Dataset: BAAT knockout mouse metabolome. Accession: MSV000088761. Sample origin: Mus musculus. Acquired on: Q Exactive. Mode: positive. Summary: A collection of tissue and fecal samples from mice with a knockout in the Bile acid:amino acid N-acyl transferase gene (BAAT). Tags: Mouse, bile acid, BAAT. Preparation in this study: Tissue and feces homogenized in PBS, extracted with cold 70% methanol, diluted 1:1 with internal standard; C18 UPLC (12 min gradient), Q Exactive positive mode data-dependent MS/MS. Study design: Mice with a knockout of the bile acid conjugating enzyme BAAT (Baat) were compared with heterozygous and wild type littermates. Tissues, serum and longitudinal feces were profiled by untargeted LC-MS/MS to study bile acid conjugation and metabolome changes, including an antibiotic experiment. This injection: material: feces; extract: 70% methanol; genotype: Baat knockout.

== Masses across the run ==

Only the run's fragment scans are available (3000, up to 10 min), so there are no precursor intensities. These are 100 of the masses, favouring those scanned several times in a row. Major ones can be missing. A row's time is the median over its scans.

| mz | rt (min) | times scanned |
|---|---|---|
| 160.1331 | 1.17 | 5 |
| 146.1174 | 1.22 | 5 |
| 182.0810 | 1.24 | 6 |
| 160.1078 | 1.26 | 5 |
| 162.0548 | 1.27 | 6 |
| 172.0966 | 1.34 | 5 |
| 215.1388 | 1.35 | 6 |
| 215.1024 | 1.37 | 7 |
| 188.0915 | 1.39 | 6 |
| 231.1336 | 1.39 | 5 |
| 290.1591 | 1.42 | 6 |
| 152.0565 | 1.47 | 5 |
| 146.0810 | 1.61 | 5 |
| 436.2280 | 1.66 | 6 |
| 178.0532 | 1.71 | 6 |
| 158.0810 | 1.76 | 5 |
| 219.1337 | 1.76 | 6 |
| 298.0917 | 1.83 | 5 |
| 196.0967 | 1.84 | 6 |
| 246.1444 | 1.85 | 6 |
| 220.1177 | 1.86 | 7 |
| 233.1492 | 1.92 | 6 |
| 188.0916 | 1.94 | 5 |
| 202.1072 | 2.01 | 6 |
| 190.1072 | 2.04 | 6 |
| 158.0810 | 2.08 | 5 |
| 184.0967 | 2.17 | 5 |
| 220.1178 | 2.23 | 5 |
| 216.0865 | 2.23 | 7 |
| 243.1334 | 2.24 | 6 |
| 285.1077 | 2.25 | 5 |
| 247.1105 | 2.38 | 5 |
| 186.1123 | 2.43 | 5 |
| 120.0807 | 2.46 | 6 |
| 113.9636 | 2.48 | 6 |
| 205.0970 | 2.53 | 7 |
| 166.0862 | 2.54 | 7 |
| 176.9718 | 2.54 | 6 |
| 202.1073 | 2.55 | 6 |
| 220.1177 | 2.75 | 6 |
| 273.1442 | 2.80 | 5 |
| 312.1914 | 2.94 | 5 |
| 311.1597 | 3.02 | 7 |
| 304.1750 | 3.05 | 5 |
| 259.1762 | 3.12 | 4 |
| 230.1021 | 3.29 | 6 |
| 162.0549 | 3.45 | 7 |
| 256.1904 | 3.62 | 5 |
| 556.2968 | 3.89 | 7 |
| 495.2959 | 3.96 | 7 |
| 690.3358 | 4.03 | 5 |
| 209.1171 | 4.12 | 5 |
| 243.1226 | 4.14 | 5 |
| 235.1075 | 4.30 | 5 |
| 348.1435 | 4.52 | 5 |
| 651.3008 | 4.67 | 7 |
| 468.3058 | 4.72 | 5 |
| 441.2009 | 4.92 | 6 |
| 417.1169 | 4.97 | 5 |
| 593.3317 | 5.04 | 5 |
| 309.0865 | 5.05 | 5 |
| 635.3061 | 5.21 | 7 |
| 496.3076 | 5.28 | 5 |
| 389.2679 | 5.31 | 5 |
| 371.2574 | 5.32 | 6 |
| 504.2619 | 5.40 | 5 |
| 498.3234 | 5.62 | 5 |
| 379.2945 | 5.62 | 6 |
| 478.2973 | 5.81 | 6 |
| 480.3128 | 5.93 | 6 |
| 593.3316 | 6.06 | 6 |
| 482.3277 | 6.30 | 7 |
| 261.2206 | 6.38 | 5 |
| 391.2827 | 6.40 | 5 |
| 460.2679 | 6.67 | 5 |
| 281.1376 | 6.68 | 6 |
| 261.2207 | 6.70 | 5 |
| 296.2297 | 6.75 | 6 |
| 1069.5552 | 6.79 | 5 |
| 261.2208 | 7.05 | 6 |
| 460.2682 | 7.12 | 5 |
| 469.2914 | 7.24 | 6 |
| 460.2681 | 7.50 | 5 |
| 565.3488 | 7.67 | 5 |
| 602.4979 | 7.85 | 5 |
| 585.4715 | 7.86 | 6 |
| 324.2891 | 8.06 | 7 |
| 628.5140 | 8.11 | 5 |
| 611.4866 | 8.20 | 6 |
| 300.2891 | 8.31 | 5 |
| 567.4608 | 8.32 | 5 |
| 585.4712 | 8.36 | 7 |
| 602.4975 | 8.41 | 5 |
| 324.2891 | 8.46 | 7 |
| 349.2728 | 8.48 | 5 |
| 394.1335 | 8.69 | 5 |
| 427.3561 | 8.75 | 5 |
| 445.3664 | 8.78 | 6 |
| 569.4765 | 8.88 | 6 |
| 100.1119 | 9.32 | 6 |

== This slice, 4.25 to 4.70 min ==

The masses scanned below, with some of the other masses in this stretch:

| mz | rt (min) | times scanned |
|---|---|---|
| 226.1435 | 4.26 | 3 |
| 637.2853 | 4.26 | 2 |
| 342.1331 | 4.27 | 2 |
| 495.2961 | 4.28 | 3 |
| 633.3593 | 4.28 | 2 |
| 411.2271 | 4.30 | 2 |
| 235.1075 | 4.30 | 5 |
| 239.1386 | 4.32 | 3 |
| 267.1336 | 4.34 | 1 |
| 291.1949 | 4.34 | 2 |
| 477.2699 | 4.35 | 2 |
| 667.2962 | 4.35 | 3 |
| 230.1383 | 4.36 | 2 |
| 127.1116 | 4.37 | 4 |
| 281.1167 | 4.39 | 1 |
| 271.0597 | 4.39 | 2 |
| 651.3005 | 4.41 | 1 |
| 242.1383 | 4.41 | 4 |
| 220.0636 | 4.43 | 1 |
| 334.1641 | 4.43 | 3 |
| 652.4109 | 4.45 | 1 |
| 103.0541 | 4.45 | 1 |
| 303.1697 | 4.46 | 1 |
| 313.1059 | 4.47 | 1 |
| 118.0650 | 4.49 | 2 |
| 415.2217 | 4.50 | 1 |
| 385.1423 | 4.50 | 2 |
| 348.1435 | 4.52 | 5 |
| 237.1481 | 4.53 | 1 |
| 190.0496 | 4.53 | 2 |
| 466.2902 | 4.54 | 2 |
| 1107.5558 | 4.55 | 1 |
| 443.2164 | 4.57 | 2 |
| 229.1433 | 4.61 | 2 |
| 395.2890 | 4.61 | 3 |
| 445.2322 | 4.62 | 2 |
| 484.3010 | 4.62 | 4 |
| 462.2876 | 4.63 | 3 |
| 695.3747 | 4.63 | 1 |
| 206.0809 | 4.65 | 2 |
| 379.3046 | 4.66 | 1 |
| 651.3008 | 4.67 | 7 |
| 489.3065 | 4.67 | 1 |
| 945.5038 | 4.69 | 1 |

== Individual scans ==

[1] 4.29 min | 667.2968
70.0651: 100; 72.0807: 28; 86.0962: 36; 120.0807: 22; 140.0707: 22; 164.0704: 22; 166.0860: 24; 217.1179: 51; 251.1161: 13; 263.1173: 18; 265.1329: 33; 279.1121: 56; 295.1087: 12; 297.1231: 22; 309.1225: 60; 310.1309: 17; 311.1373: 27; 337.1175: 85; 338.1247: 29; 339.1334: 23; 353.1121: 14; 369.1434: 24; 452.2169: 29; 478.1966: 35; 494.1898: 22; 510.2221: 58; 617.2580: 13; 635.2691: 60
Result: Likely formula C34H42N4O10 ([M+H]+, ion C34H43N4O10+).
Peaks: 635.2691 = C33H39N4O9+ (CH4O lost) | 617.2580 = C33H37N4O8+ | 510.2221 = C27H32N3O7+ | 494.1898 = C26H28N3O7+ | 478.1966 = C26H28N3O6+ | 452.2169 = C25H30N3O5+ | 369.1434 = C20H21N2O5+ | 353.1121 = C19H17N2O5+ | 339.1334 = C19H19N2O4+ | 338.1247 = C19H18N2O4+• | 337.1175 = C19H17N2O4+ | 311.1373 = C18H19N2O3+ | 310.1309 = C18H18N2O3+• | 309.1225 = C18H17N2O3+ | 297.1231 = C17H17N2O3+ | 295.1087 = C17H15N2O3+ | 279.1121 = C17H15N2O2+ | 265.1329 = C17H17N2O+ | 263.1173 = C17H15N2O+ | 217.1179 = C9H17N2O4+ | 166.0860 = C9H12NO2+ | 164.0704 = C9H10NO2+ | 140.0707 = C7H10NO2+ | 120.0807 = C8H10N+ | 86.0962 = C5H12N+ | 72.0807 = C4H10N+ | 70.0651 = C4H8N+
Candidates for C34H42N4O10 [M+H]+, with the chance of each: COC(=O)C1C(=O)C2=C(C)C(CC3NC(=O)C(C)=C3CCO)=NC2C1c1[nH]c(CC2NC(=O)C(C(O)CO)=C2C)c(C)c1CCC(=O)O (0.15) | not listed (0.85)

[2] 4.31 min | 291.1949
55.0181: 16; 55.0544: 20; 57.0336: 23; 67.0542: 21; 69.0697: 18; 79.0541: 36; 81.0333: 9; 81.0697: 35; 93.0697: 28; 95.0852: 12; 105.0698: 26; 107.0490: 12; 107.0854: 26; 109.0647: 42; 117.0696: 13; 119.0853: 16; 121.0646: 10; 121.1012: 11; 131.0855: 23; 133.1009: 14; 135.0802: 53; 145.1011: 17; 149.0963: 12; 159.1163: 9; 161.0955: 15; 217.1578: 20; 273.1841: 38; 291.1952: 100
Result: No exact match. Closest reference: FA 18:3;O2 ([M+H-H2O]+ 293.2111), shifted by -2.0157 (-H2). That gives C18H27O3+. Treat the relationship as a lead only.
Peaks: 291.1952 = C18H27O3+ precursor | 273.1841 = C18H25O2+ (H2O lost) | 161.0955 = C11H13O+ | 159.1163 = C12H15+ | 149.0963 = C10H13O+ | 145.1011 = C11H13+ | 135.0802 = C9H11O+ | 133.1009 = C10H13+ | 131.0855 = C10H11+ | 121.1012 = C9H13+ | 121.0646 = C8H9O+ | 119.0853 = C9H11+ | 117.0696 = C9H9+ | 109.0647 = C7H9O+ | 107.0854 = C8H11+ | 107.0490 = C7H7O+ | 105.0698 = C8H9+ | 95.0852 = C7H11+ | 93.0697 = C7H9+ | 81.0697 = C6H9+ | 81.0333 = C5H5O+ | 79.0541 = C6H7+ | 69.0697 = C5H9+ | 67.0542 = C5H7+ | 57.0336 = C3H5O+ | 55.0544 = C4H7+ | 55.0181 = C3H3O+

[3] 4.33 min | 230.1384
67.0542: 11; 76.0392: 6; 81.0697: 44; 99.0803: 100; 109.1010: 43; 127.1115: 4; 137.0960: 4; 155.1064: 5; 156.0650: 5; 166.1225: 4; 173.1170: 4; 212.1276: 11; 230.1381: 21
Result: Ion formula C11H20NO4+; adduct and structure open.
Peaks: 230.1381 = C11H20NO4+ precursor | 212.1276 = C11H18NO3+ (H2O lost) | 173.1170 = C9H17O3+ (C2H3NO lost) | 156.0650 = C7H10NO3+ (C4H10O lost) | 155.1064 = C9H15O2+ (C2H5NO2 lost) | 109.1010 = C8H13+ | 99.0803 = C6H11O+ | 81.0697 = C6H9+ | 76.0392 = C2H6NO2+ | 67.0542 = C5H7+

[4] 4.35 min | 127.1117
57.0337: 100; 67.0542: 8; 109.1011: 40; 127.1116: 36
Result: Likely formula C8H14O ([M+H]+, ion C8H15O+). Likely class: Organooxygen compounds.
Peaks: 127.1116 = C8H15O+ precursor | 109.1011 = C8H13+ (H2O lost) | 67.0542 = C5H7+ (C3H8O lost) | 57.0337 = C3H5O+ (C5H10 lost)
Candidates for C8H14O [M+H]+, with the chance of each: octenal, CCCCCC=CC=O (0.48) | oct-6-en-3-one, CC=CCCC(=O)CC (0.07) | 5-methylhept-2-enal, CCC(C)CC=CC=O (0.03) | not listed (0.42)

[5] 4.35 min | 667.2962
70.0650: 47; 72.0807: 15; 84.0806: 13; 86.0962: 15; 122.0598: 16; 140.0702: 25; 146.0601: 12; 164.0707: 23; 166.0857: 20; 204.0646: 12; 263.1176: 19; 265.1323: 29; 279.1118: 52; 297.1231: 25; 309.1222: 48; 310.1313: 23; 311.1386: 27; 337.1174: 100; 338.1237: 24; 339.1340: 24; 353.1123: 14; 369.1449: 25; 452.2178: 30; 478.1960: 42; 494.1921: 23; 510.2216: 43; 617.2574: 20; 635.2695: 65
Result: Likely formula C34H42N4O10 ([M+H]+, ion C34H43N4O10+).
Peaks: 635.2695 = C33H39N4O9+ (CH4O lost) | 617.2574 = C33H37N4O8+ | 510.2216 = C27H32N3O7+ | 494.1921 = C26H28N3O7+ | 478.1960 = C26H28N3O6+ | 452.2178 = C25H30N3O5+ | 369.1449 = C20H21N2O5+ | 353.1123 = C19H17N2O5+ | 339.1340 = C19H19N2O4+ | 337.1174 = C19H17N2O4+ | 311.1386 = C18H19N2O3+ | 310.1313 = C18H18N2O3+• | 309.1222 = C18H17N2O3+ | 297.1231 = C17H17N2O3+ | 279.1118 = C17H15N2O2+ | 265.1323 = C17H17N2O+ | 263.1176 = C17H15N2O+ | 204.0646 = C11H10NO3+ | 166.0857 = C9H12NO2+ | 164.0707 = C9H10NO2+ | 146.0601 = C9H8NO+ | 140.0702 = C7H10NO2+ | 122.0598 = C7H8NO+ | 86.0962 = C5H12N+ | 84.0806 = C5H10N+ | 72.0807 = C4H10N+ | 70.0650 = C4H8N+
Candidates for C34H42N4O10 [M+H]+, with the chance of each: COC(=O)C1C(=O)C2=C(C)C(CC3NC(=O)C(C)=C3CCO)=NC2C1c1[nH]c(CC2NC(=O)C(C(O)CO)=C2C)c(C)c1CCC(=O)O (0.15) | not listed (0.85)

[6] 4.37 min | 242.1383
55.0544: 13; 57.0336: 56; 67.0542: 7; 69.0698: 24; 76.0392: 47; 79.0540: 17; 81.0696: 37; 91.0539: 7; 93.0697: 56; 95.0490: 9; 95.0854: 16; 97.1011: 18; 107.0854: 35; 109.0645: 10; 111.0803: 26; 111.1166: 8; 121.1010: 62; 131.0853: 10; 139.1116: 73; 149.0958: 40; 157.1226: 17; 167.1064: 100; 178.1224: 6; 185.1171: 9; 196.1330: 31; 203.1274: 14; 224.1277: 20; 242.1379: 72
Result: Ion formula C12H20NO4+; adduct and structure open. Likely class: Carboxylic acids and derivatives.
Peaks: 242.1379 = C12H20NO4+ precursor | 224.1277 = C12H18NO3+ (H2O lost) | 203.1274 = C10H19O4+ (C2HN lost) | 196.1330 = C11H18NO2+ (CH2O2 lost) | 185.1171 = C10H17O3+ (C2H3NO lost) | 178.1224 = C11H16NO+ (CH2O2 + H2O lost) | 167.1064 = C10H15O2+ (C2H5NO2 lost) | 157.1226 = C9H17O2+ (C3H3NO2 lost) | 149.0958 = C10H13O+ (C2H7NO3 lost) | 139.1116 = C9H15O+ | 131.0853 = C10H11+ | 121.1010 = C9H13+ | 111.1166 = C8H15+ | 111.0803 = C7H11O+ | 109.0645 = C7H9O+ | 107.0854 = C8H11+ | 97.1011 = C7H13+ | 95.0854 = C7H11+ | 95.0490 = C6H7O+ | 93.0697 = C7H9+ | 91.0539 = C7H7+ | 81.0696 = C6H9+ | 79.0540 = C6H7+ | 76.0392 = C2H6NO2+ | 69.0698 = C5H9+ | 67.0542 = C5H7+ | 57.0336 = C3H5O+ | 55.0544 = C4H7+

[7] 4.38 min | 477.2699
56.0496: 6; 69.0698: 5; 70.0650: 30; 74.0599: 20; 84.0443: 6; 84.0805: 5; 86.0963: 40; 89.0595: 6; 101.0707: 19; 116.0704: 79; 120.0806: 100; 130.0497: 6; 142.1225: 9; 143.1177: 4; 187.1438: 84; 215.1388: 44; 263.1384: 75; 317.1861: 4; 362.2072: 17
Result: Likely formula C24H36N4O6 ([M+H]+, ion C24H37N4O6+). Likely class: Polypeptides.
Peaks: 362.2072 = C19H28N3O4+ | 317.1861 = C18H25N2O3+ | 263.1384 = C14H19N2O3+ | 215.1388 = C10H19N2O3+ | 187.1438 = C9H19N2O2+ | 143.1177 = C7H15N2O+ | 142.1225 = C8H16NO+ | 130.0497 = C5H8NO3+ | 120.0806 = C8H10N+ | 116.0704 = C5H10NO2+ | 101.0707 = C4H9N2O+ | 86.0963 = C5H12N+ | 84.0805 = C5H10N+ | 84.0443 = C4H6NO+ | 74.0599 = C3H8NO+ | 70.0650 = C4H8N+ | 69.0698 = C5H9+ | 56.0496 = C3H6N+
Candidates for C24H36N4O6 [M+H]+, with the chance of each: CCC(C)C(NC(=O)C(N)C(C)O)C(=O)NC(Cc1ccccc1)C(=O)N1CCCC1C(=O)O (in silico) (0.19) | CC(C)CC(NC(=O)C(N)C(C)O)C(=O)NC(Cc1ccccc1)C(=O)N1CCCC1C(=O)O (in silico) (0.03) | not listed (0.78)

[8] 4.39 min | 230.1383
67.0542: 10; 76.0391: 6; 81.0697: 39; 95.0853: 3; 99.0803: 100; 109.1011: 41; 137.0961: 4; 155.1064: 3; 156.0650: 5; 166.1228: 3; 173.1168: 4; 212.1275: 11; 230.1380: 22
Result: Ion formula C11H20NO4+; adduct and structure open. Likely class: Carboxylic acids and derivatives.
Peaks: 230.1380 = C11H20NO4+ precursor | 212.1275 = C11H18NO3+ (H2O lost) | 173.1168 = C9H17O3+ (C2H3NO lost) | 156.0650 = C7H10NO3+ (C4H10O lost) | 137.0961 = C9H13O+ (C2H7NO3 lost) | 109.1011 = C8H13+ | 99.0803 = C6H11O+ | 81.0697 = C6H9+ | 76.0391 = C2H6NO2+ | 67.0542 = C5H7+

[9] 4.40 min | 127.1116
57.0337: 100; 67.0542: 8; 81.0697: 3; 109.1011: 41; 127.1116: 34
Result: Likely formula C8H14O ([M+H]+, ion C8H15O+). Likely class: Organooxygen compounds.
Peaks: 127.1116 = C8H15O+ precursor | 109.1011 = C8H13+ (H2O lost) | 67.0542 = C5H7+ (C3H8O lost) | 57.0337 = C3H5O+ (C5H10 lost)
Candidates for C8H14O [M+H]+, with the chance of each: octenal, CCCCCC=CC=O (0.48) | oct-6-en-3-one, CC=CCCC(=O)CC (0.07) | 5-methylhept-2-enal, CCC(C)CC=CC=O (0.03) | not listed (0.42)

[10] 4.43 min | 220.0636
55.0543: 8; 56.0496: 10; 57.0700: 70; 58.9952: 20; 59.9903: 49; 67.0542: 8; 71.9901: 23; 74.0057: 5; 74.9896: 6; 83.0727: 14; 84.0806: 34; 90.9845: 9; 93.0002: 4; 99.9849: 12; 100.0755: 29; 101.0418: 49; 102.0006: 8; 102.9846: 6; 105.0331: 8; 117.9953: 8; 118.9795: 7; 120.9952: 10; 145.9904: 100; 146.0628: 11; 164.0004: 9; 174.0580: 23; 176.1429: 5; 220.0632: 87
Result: Likely formula C8H13NO4S ([M+H]+, ion C8H14NO4S+).
Peaks: 220.0632 = C8H14NO4S+ precursor | 174.0580 = C7H12NO2S+ (CH2O2 lost) | 164.0004 = C4H6NO4S+ (C4H8 lost) | 146.0628 = C6H12NOS+ (C2H2O3 lost) | 145.9904 = C4H4NO3S+ (C4H10O lost) | 120.9952 = C3H5O3S+ (C5H9NO lost) | 118.9795 = C3H3O3S+ | 117.9953 = C3H4NO2S+ | 105.0331 = C7H5O+ | 102.9846 = C3H3O2S+ | 102.0006 = C3H4NOS+ | 101.0418 = C5H9S+ | 100.0755 = C5H10NO+ | 99.9849 = C3H2NOS+ | 90.9845 = C2H3O2S+ | 84.0806 = C5H10N+ | 74.9896 = C2H3OS+ | 74.0057 = C2H4NS+ | 71.9901 = C2H2NS+ | 67.0542 = C5H7+ | 59.9903 = CH2NS+ | 58.9952 = C2H3S+ | 57.0700 = C4H9+ | 56.0496 = C3H6N+ | 55.0543 = C4H7+

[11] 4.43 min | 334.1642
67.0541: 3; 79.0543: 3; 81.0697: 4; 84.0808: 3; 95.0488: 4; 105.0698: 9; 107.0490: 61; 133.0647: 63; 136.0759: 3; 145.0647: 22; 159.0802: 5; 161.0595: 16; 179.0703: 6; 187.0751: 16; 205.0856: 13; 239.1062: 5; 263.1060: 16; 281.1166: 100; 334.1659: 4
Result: Likely formula C18H20O5 ([M+NH4]+, ion C18H24NO5+).
Peaks: 334.1659 = C18H24NO5+ precursor | 281.1166 = C18H17O3+ (2 H2O + NH3 lost) | 263.1060 = C18H15O2+ | 239.1062 = C16H15O2+ | 205.0856 = C12H13O3+ | 187.0751 = C12H11O2+ | 179.0703 = C10H11O3+ | 161.0595 = C10H9O2+ | 159.0802 = C11H11O+ | 145.0647 = C10H9O+ | 133.0647 = C9H9O+ | 107.0490 = C7H7O+ | 105.0698 = C8H9+

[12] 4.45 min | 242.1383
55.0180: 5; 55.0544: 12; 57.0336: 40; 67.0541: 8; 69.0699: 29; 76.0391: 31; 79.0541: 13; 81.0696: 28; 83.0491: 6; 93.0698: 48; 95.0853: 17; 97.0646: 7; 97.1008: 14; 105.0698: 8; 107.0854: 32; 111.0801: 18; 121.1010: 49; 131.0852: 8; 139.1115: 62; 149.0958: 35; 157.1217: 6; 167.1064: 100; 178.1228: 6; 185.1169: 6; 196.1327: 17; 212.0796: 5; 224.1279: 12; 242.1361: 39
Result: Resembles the [M+H-H2O]+ spectrum of 3-hydroxynonanoyl glycine (CCCCCCC(O)CC(=O)NCC(=O)O, m/z 214.1438); the precursor differs by +CO. Ion formula C12H20NO4+. The scaffold is a hypothesis.
Peaks: 242.1361 = C12H20NO4+ precursor | 224.1279 = C12H18NO3+ (H2O lost) | 196.1327 = C11H18NO2+ (CH2O2 lost) | 167.1064 = C10H15O2+ (C2H5NO2 lost) | 149.0958 = C10H13O+ (C2H7NO3 lost) | 139.1115 = C9H15O+ | 121.1010 = C9H13+ | 111.0801 = C7H11O+ | 97.1008 = C7H13+ | 97.0646 = C6H9O+ | 95.0853 = C7H11+ | 93.0698 = C7H9+ | 83.0491 = C5H7O+ | 81.0696 = C6H9+ | 79.0541 = C6H7+ | 76.0391 = C2H6NO2+ | 69.0699 = C5H9+ | 67.0541 = C5H7+ | 57.0336 = C3H5O+ | 55.0544 = C4H7+ | 55.0180 = C3H3O+

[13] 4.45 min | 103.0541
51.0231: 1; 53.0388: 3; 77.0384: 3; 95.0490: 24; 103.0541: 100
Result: Ion formula C8H7+; adduct and structure open.

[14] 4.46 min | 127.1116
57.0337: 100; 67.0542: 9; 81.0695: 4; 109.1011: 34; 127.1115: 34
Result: Likely formula C8H14O ([M+H]+, ion C8H15O+). Likely class: Organooxygen compounds.
Peaks: 127.1115 = C8H15O+ precursor | 109.1011 = C8H13+ (H2O lost) | 81.0695 = C6H9+ (C2H6O lost) | 67.0542 = C5H7+ (C3H8O lost) | 57.0337 = C3H5O+ (C5H10 lost)
Candidates for C8H14O [M+H]+, with the chance of each: octenal, CCCCCC=CC=O (0.48) | oct-6-en-3-one, CC=CCCC(=O)CC (0.07) | 5-methylhept-2-enal, CCC(C)CC=CC=O (0.03) | not listed (0.42)

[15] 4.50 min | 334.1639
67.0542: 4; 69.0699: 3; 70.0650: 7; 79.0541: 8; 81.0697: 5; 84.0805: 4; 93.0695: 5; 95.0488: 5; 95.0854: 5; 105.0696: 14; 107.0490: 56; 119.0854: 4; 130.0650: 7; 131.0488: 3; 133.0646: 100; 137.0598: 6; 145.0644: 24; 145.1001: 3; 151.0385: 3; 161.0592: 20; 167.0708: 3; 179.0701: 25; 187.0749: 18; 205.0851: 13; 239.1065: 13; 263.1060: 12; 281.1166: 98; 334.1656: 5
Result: Likely formula C18H20O5 ([M+NH4]+, ion C18H24NO5+).
Peaks: 334.1656 = C18H24NO5+ precursor | 281.1166 = C18H17O3+ (2 H2O + NH3 lost) | 263.1060 = C18H15O2+ | 239.1065 = C16H15O2+ | 205.0851 = C12H13O3+ | 187.0749 = C12H11O2+ | 179.0701 = C10H11O3+ | 161.0592 = C10H9O2+ | 145.0644 = C10H9O+ | 137.0598 = C8H9O2+ | 133.0646 = C9H9O+ | 119.0854 = C9H11+ | 107.0490 = C7H7O+ | 105.0696 = C8H9+ | 95.0854 = C7H11+ | 95.0488 = C6H7O+ | 93.0695 = C7H9+ | 81.0697 = C6H9+ | 79.0541 = C6H7+ | 67.0542 = C5H7+

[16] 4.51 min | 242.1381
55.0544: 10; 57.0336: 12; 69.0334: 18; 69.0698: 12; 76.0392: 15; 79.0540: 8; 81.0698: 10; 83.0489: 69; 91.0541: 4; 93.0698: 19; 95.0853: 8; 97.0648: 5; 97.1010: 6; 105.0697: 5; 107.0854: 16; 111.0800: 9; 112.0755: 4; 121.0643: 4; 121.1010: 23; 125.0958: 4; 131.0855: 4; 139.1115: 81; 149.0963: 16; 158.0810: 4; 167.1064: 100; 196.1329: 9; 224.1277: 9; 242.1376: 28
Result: Likely formula C12H19NO4 ([M+H]+, ion C12H20NO4+).
Peaks: 242.1376 = C12H20NO4+ precursor | 224.1277 = C12H18NO3+ (H2O lost) | 196.1329 = C11H18NO2+ (CH2O2 lost) | 167.1064 = C10H15O2+ (C2H5NO2 lost) | 149.0963 = C10H13O+ (C2H7NO3 lost) | 139.1115 = C9H15O+ | 125.0958 = C8H13O+ | 121.1010 = C9H13+ | 121.0643 = C8H9O+ | 112.0755 = C6H10NO+ | 111.0800 = C7H11O+ | 107.0854 = C8H11+ | 105.0697 = C8H9+ | 97.1010 = C7H13+ | 97.0648 = C6H9O+ | 95.0853 = C7H11+ | 93.0698 = C7H9+ | 91.0541 = C7H7+ | 83.0489 = C5H7O+ | 81.0698 = C6H9+ | 79.0540 = C6H7+ | 76.0392 = C2H6NO2+ | 69.0698 = C5H9+ | 69.0334 = C4H5O+ | 57.0336 = C3H5O+ | 55.0544 = C4H7+
Candidates for C12H19NO4 [M+H]+, with the chance of each: CC(C)=CC(=O)CC(C)CC(=O)NCC(=O)O (in silico) (0.13) | not listed (0.87)

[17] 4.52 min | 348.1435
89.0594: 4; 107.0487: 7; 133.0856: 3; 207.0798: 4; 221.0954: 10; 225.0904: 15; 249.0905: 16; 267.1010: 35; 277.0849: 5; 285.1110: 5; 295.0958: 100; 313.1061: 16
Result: Likely formula C18H18O6 ([M+NH4]+, ion C18H22NO6+).
Peaks: 313.1061 = C18H17O5+ (H2O + NH3 lost) | 295.0958 = C18H15O4+ (2 H2O + NH3 lost) | 285.1110 = C17H17O4+ (CH5NO2 lost) | 277.0849 = C18H13O3+ | 267.1010 = C17H15O3+ | 249.0905 = C17H13O2+ | 225.0904 = C15H13O2+ | 221.0954 = C16H13O+ | 207.0798 = C15H11O+ | 107.0487 = C7H7O+
Candidates for C18H18O6 [M+NH4]+, with the chance of each: O=C(O)CCc1ccc(O)c(-c2cc(CCC(=O)O)ccc2O)c1 (0.09) | 2,2-bis(3-hydroxyphenyl)hexanedioic acid, O=C(O)CCCC(C(=O)O)(c1cccc(O)c1)c1cccc(O)c1 (0.04) | O=C(O)CCc1cccc(O)c1-c1c(O)cccc1CCC(=O)O (in silico) (0.03) | not listed (0.84)

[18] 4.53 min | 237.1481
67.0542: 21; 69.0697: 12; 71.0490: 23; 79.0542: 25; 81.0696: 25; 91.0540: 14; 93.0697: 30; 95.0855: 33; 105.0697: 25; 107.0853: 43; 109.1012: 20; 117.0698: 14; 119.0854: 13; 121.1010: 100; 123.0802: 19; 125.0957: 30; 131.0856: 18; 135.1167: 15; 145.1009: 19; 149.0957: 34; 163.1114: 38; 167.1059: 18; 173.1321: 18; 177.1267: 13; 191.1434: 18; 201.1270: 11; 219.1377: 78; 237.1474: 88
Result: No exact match. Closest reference: FA 18:2;O3 ([M+H-2H2O]+ 293.2111), shifted by -56.0626 (-C4H8). Ion formula C14H21O3+. The formula is firmer than the structure.
Peaks: 237.1474 = C14H21O3+ precursor | 219.1377 = C14H19O2+ (H2O lost) | 201.1270 = C14H17O+ (2 H2O lost) | 191.1434 = C13H19O+ (CH2O2 lost) | 173.1321 = C13H17+ (CH2O2 + H2O lost) | 163.1114 = C11H15O+ (C3H6O2 lost) | 149.0957 = C10H13O+ (C4H8O2 lost) | 145.1009 = C11H13+ (C3H8O3 lost) | 135.1167 = C10H15+ | 131.0856 = C10H11+ | 125.0957 = C8H13O+ | 123.0802 = C8H11O+ | 121.1010 = C9H13+ | 119.0854 = C9H11+ | 117.0698 = C9H9+ | 109.1012 = C8H13+ | 107.0853 = C8H11+ | 105.0697 = C8H9+ | 95.0855 = C7H11+ | 93.0697 = C7H9+ | 91.0540 = C7H7+ | 81.0696 = C6H9+ | 79.0542 = C6H7+ | 69.0697 = C5H9+ | 67.0542 = C5H7+

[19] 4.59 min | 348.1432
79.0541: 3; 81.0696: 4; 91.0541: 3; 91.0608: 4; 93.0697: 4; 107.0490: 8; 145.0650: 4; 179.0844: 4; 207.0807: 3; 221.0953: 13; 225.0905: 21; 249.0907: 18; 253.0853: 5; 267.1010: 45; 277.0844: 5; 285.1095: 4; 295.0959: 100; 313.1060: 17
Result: Likely formula C18H18O6 ([M+NH4]+, ion C18H22NO6+).
Peaks: 313.1060 = C18H17O5+ (H2O + NH3 lost) | 295.0959 = C18H15O4+ (2 H2O + NH3 lost) | 277.0844 = C18H13O3+ | 267.1010 = C17H15O3+ | 253.0853 = C16H13O3+ | 249.0907 = C17H13O2+ | 225.0905 = C15H13O2+ | 221.0953 = C16H13O+ | 145.0650 = C10H9O+ | 107.0490 = C7H7O+
Candidates for C18H18O6 [M+NH4]+, with the chance of each: O=C(O)CCc1ccc(O)c(-c2cc(CCC(=O)O)ccc2O)c1 (0.09) | 2,2-bis(3-hydroxyphenyl)hexanedioic acid, O=C(O)CCCC(C(=O)O)(c1cccc(O)c1)c1cccc(O)c1 (0.04) | O=C(O)CCc1cccc(O)c1-c1c(O)cccc1CCC(=O)O (in silico) (0.03) | not listed (0.84)

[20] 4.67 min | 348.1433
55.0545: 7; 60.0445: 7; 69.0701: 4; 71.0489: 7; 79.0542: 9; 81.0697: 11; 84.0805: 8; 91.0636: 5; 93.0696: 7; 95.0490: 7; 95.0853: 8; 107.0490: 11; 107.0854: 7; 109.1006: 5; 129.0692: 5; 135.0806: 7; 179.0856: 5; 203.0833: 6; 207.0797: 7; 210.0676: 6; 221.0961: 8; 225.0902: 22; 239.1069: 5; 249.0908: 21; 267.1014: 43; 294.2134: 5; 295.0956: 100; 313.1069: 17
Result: Likely formula C18H18O6 ([M+NH4]+, ion C18H22NO6+).
Peaks: 313.1069 = C18H17O5+ (H2O + NH3 lost) | 295.0956 = C18H15O4+ (2 H2O + NH3 lost) | 267.1014 = C17H15O3+ | 249.0908 = C17H13O2+ | 239.1069 = C16H15O2+ | 225.0902 = C15H13O2+ | 221.0961 = C16H13O+ | 207.0797 = C15H11O+ | 179.0856 = C14H11+ | 135.0806 = C9H11O+ | 129.0692 = C10H9+ | 109.1006 = C8H13+ | 107.0854 = C8H11+ | 107.0490 = C7H7O+ | 95.0853 = C7H11+ | 95.0490 = C6H7O+ | 93.0696 = C7H9+ | 81.0697 = C6H9+ | 79.0542 = C6H7+ | 71.0489 = C4H7O+ | 69.0701 = C5H9+ | 55.0545 = C4H7+
Candidates for C18H18O6 [M+NH4]+, with the chance of each: 2,2-bis[(2-hydroxyphenyl)methyl]butanedioic acid, O=C(O)CC(Cc1ccccc1O)(Cc1ccccc1O)C(=O)O (0.08) | O=C(O)CCc1ccc(O)c(-c2cc(CCC(=O)O)ccc2O)c1 (0.04) | not listed (0.88)

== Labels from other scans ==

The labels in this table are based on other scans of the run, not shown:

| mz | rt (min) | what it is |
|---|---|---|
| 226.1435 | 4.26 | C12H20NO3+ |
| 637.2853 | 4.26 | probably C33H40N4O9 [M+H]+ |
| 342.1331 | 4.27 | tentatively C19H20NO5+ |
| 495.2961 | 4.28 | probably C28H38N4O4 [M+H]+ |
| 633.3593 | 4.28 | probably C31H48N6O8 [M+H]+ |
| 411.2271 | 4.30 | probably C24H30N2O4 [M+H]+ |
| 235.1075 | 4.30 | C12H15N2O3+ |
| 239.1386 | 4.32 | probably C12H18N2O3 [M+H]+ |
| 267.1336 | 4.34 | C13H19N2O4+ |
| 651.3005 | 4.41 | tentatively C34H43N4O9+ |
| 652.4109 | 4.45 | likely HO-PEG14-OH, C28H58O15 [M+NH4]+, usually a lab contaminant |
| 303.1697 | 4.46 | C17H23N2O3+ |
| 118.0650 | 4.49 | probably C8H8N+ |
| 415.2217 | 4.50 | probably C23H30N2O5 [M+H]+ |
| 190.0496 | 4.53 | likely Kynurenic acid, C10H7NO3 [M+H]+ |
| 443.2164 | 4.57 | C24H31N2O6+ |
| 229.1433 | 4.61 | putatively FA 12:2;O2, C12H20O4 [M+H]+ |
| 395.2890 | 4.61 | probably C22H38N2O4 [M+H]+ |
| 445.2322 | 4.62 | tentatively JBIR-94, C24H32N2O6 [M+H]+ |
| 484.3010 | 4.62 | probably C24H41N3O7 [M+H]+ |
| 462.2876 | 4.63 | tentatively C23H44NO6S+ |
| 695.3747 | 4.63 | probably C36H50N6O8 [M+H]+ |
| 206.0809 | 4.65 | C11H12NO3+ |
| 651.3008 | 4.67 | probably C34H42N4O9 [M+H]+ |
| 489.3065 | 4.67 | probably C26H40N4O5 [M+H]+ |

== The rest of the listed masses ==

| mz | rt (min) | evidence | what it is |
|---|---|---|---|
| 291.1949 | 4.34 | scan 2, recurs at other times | C18H27O3+ (perhaps background, or a peak's tail) |
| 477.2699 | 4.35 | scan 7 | probably C24H36N4O6 [M+H]+ |
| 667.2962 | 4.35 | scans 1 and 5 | probably C34H42N4O10 [M+H]+ |
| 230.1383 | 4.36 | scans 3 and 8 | C11H20NO4+ |
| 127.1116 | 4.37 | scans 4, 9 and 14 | probably C8H14O [M+H]+ |
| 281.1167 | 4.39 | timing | probably [M+H-2H2O]+ of the molecule that gives 334.1641 (C18H20O5) |
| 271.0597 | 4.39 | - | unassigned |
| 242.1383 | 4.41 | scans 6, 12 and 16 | probably C12H19NO4 [M+H]+ |
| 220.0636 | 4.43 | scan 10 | probably C8H13NO4S [M+H]+ |
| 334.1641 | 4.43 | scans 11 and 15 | probably C18H20O5 [M+NH4]+ |
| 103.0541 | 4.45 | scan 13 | probably C8H7+ |
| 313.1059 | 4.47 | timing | probably [M+H-H2O]+ of the molecule that gives 348.1435 (C18H18O6) |
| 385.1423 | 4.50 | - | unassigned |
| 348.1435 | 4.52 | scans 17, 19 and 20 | probably C18H18O6 [M+NH4]+ |
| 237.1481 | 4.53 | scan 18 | C14H21O3+ |
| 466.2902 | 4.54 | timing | probably [M+H-H2O]+ of the molecule that gives 484.3010 (C24H41N3O7) |
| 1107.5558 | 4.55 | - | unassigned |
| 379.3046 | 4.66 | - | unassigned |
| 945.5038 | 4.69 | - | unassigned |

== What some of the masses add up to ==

- At 4.43 min, 2 masses probably come from one molecule, C18H20O5: 334.1641 [M+NH4]+ and 281.1167 [M+H-2H2O]+.
- At 4.52 min, 2 masses probably come from one molecule, C18H18O6: 348.1435 [M+NH4]+ and 313.1059 [M+H-H2O]+.
- At 4.62 min, 2 masses probably come from one molecule, C24H41N3O7: 484.3010 [M+H]+ and 466.2902 [M+H-H2O]+.